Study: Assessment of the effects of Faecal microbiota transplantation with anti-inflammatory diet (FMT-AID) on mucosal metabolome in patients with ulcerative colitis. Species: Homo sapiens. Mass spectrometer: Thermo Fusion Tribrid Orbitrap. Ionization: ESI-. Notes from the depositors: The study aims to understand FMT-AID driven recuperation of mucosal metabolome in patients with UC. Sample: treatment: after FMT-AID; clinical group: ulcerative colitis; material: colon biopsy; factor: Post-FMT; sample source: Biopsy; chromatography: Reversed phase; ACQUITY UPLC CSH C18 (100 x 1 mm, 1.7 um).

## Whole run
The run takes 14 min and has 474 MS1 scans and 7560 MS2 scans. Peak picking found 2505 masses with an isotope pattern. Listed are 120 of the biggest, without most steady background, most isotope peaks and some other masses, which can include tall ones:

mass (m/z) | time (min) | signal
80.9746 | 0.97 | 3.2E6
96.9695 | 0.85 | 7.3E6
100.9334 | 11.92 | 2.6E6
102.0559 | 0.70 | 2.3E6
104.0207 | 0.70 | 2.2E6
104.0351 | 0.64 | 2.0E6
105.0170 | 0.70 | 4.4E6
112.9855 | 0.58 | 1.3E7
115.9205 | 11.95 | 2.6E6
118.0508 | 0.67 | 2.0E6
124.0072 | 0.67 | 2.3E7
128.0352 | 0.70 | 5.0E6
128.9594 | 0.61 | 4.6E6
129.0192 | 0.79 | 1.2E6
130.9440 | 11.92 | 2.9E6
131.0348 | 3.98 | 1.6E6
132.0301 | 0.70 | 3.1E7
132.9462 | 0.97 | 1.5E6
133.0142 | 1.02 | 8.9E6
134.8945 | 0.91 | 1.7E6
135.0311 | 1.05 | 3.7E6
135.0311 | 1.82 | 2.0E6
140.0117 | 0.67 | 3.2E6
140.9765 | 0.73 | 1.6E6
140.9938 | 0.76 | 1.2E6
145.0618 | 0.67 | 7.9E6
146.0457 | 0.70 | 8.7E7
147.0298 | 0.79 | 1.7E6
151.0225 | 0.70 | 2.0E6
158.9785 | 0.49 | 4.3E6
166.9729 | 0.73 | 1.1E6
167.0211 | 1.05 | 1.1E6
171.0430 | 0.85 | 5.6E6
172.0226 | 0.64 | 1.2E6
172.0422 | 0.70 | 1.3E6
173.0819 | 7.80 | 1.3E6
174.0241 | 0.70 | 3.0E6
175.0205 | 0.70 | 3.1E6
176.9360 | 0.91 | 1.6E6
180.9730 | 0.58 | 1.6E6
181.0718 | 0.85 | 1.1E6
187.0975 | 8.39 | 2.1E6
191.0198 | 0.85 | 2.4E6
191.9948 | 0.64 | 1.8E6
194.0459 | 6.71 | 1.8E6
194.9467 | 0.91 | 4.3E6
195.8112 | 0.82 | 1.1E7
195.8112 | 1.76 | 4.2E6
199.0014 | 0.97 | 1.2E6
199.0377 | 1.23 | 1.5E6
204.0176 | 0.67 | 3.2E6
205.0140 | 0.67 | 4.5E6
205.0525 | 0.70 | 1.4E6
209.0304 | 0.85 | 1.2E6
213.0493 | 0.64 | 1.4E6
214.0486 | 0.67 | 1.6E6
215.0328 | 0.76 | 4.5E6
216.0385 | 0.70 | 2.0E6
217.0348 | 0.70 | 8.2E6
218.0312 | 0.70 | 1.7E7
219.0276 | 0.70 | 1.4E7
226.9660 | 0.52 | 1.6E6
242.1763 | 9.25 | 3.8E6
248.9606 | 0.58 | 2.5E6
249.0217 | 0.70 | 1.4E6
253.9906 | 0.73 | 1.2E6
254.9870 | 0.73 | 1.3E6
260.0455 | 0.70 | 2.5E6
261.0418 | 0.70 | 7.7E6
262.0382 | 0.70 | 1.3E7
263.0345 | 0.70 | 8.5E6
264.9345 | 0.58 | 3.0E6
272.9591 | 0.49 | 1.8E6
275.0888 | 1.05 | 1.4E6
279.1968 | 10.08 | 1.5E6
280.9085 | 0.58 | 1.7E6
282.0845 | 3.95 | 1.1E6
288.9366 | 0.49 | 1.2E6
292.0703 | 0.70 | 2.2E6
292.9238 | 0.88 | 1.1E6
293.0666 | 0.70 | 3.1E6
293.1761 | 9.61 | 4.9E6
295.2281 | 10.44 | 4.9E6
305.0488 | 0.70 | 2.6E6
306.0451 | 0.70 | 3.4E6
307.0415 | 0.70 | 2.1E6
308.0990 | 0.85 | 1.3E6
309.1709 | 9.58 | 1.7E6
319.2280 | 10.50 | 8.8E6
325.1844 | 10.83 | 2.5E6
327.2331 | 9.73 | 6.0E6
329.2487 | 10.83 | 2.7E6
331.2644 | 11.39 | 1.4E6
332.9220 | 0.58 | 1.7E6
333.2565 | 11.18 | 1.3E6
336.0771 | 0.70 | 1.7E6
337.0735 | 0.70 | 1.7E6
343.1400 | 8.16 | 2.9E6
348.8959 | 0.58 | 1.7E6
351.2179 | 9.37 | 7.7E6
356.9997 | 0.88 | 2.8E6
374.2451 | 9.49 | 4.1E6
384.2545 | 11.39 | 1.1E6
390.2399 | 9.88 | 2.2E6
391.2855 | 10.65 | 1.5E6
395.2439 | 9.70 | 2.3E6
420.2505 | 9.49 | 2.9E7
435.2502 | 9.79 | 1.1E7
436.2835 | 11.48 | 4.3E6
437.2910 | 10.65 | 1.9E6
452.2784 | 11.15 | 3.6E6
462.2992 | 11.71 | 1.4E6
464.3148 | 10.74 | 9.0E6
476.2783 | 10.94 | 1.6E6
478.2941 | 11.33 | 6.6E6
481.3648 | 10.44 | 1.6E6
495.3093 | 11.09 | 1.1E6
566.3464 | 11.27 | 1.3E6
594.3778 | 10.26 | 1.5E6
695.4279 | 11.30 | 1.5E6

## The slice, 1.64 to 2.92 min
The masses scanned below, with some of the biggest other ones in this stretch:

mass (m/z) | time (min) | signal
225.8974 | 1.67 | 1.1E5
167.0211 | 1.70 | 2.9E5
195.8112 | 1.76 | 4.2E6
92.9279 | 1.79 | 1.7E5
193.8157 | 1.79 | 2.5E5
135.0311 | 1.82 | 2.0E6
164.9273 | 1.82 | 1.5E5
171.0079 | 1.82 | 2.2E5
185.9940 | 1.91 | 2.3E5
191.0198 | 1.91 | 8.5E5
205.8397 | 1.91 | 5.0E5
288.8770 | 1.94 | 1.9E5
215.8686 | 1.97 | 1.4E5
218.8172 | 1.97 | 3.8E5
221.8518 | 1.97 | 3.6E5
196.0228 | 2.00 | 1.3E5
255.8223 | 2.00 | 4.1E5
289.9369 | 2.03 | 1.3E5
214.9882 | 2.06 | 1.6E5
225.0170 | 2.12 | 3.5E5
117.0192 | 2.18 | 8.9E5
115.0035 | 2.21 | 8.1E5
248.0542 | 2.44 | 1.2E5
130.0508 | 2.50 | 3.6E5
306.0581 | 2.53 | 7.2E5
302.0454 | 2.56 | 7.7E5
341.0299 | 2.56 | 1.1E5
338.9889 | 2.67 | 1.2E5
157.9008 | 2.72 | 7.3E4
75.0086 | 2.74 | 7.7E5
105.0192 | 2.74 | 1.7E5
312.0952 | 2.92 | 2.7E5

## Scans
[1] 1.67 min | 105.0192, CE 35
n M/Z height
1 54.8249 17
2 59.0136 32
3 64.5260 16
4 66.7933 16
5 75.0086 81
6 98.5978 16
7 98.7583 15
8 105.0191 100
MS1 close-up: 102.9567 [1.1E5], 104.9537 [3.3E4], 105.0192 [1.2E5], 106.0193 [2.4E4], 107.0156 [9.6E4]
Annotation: Composition C3H5O4-; not identified further. Class: Organooxygen compounds.
Fragment ions: 59.0136 = C2H3O2- (loss of CH2O2); 75.0086 = C2H3O3- (loss of CH2O); 105.0191 = C3H5O4- (precursor)

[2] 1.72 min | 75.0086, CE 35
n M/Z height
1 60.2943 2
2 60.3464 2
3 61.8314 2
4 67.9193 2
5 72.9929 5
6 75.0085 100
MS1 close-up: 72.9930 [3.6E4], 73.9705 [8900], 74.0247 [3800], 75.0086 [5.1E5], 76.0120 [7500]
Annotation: Composition C2H3O3-; not identified further. This scan alone may not settle the call.

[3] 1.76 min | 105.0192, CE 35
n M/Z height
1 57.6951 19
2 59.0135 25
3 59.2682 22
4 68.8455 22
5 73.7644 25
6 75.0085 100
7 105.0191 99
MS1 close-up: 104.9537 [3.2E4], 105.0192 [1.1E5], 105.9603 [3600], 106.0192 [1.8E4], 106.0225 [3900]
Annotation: Composition C3H5O4-; not identified further.
Fragment ions: 59.0135 = C2H3O2- (loss of CH2O2); 75.0085 = C2H3O3- (loss of CH2O); 105.0191 = C3H5O4- (precursor)

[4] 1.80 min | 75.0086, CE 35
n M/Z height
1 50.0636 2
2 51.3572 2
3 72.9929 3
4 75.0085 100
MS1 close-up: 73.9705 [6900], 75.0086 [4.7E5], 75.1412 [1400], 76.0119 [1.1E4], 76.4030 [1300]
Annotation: Composition C2H3O3-; not identified further.

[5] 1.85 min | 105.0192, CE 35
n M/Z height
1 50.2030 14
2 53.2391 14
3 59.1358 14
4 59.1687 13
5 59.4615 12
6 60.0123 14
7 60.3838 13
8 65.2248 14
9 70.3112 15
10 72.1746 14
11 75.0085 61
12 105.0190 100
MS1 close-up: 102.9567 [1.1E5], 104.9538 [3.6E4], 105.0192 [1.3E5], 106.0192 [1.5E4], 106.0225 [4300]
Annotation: Composition C3H5O4-; not identified further. This scan alone may not settle the call.

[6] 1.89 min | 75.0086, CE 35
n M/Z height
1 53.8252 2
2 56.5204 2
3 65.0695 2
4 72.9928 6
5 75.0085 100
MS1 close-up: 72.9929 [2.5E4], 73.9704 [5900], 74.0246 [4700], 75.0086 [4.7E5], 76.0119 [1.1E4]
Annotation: Composition C2H3O3-; not identified further. This scan alone may not settle the call.

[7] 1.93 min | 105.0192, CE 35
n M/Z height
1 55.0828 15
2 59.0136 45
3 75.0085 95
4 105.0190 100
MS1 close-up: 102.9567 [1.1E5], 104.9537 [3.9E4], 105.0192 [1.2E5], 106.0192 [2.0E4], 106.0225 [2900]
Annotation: Composition C3H5O4-; not identified further.
Fragment ions: 59.0136 = C2H3O2- (loss of CH2O2); 75.0085 = C2H3O3- (loss of CH2O); 105.0190 = C3H5O4- (precursor)

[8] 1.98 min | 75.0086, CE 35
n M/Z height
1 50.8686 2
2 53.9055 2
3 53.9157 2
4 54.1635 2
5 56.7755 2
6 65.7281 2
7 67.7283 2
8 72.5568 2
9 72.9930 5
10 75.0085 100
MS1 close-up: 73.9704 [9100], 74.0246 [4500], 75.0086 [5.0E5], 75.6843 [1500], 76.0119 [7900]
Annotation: Ion formula probably C2H3O3-.

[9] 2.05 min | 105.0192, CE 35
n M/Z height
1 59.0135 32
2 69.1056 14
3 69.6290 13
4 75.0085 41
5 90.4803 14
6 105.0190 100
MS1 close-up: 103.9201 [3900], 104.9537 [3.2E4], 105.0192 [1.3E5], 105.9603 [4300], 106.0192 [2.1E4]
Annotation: Composition C3H5O4-; not identified further. Class: Organooxygen compounds.
Fragment ions: 59.0135 = C2H3O2- (loss of CH2O2); 75.0085 = C2H3O3- (loss of CH2O); 105.0190 = C3H5O4- (precursor)

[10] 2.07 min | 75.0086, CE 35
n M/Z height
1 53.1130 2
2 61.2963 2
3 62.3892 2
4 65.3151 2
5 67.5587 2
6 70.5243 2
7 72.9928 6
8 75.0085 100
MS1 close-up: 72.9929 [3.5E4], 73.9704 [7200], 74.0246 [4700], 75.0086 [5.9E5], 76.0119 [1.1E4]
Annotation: Composition C2H3O3-; not identified further. This scan alone may not settle the call.

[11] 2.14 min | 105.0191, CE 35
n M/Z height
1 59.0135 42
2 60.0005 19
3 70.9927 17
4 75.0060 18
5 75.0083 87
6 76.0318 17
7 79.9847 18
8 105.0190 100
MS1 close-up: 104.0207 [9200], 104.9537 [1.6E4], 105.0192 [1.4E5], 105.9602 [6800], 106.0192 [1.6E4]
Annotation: Composition C3H5O4-; not identified further. This scan alone may not settle the call.
Fragment ions: 59.0135 = C2H3O2- (loss of CH2O2); 75.0083 = C2H3O3- (loss of CH2O); 105.0190 = C3H5O4- (precursor)

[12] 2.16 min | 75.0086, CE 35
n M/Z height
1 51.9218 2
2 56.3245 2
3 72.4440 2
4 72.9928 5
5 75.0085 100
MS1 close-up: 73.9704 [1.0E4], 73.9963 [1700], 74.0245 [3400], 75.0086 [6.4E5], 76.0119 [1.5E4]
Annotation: Ion formula probably C2H3O3-.

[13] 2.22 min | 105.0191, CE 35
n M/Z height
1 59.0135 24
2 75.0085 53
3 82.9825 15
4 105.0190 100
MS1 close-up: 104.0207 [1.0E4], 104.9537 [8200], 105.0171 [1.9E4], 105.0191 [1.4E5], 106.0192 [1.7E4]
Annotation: Composition C3H5O4-; not identified further.
Fragment ions: 59.0135 = C2H3O2- (loss of CH2O2); 75.0085 = C2H3O3- (loss of CH2O); 105.0190 = C3H5O4- (precursor)

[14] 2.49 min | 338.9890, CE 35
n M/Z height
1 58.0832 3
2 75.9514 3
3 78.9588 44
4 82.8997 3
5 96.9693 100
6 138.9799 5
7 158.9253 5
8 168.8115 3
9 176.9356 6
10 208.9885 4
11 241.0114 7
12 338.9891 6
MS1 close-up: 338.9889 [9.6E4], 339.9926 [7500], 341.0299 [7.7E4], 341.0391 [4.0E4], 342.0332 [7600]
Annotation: C6H13O12P2-; most likely C6H14O12P2 as [M-H]-. No structure assigned. Class: Organooxygen compounds.
Fragment ions: 78.9588 = O3P-; 96.9693 = H2O4P-; 138.9799 = C2H4O5P-; 241.0114 = C6H10O8P- (loss of H3PO4); 338.9891 = C6H13O12P2- (precursor)

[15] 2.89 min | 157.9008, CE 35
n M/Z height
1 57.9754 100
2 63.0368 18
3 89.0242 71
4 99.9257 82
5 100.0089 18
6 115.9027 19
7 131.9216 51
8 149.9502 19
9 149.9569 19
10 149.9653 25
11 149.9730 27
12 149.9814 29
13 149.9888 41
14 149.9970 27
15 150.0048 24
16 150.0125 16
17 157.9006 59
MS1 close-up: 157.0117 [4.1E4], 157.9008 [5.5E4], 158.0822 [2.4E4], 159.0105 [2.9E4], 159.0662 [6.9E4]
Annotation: Reads as inorganic or metal-containing ion.

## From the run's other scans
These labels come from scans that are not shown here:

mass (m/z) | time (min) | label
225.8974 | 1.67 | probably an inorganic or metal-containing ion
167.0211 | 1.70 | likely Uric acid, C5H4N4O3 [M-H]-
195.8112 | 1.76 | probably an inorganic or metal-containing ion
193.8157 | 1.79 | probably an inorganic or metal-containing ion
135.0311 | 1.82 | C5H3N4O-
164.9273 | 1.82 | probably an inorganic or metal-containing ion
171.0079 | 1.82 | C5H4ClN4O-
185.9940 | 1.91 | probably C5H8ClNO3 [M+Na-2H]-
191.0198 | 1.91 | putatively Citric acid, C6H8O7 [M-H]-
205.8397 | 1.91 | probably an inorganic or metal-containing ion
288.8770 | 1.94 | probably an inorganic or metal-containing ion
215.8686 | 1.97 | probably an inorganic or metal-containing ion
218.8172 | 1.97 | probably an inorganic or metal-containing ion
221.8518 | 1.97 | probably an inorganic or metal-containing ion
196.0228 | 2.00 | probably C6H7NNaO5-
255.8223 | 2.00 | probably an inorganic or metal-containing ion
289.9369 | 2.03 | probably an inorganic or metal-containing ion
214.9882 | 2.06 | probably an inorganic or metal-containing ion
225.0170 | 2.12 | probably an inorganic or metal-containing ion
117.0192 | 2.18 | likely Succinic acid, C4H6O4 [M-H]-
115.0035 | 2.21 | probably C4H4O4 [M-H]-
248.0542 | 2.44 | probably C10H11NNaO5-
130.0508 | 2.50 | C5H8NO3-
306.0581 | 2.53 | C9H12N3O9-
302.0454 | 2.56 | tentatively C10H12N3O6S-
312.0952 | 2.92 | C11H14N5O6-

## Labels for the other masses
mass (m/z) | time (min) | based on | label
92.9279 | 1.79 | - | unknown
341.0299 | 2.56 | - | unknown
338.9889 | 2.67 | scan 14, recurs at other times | probably C6H14O12P2 [M-H]- (perhaps background, or a peak's tail)
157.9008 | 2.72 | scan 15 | probably an inorganic or metal-containing ion
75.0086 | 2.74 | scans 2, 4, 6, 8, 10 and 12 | probably C2H3O3-
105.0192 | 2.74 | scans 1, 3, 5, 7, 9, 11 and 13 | C3H5O4-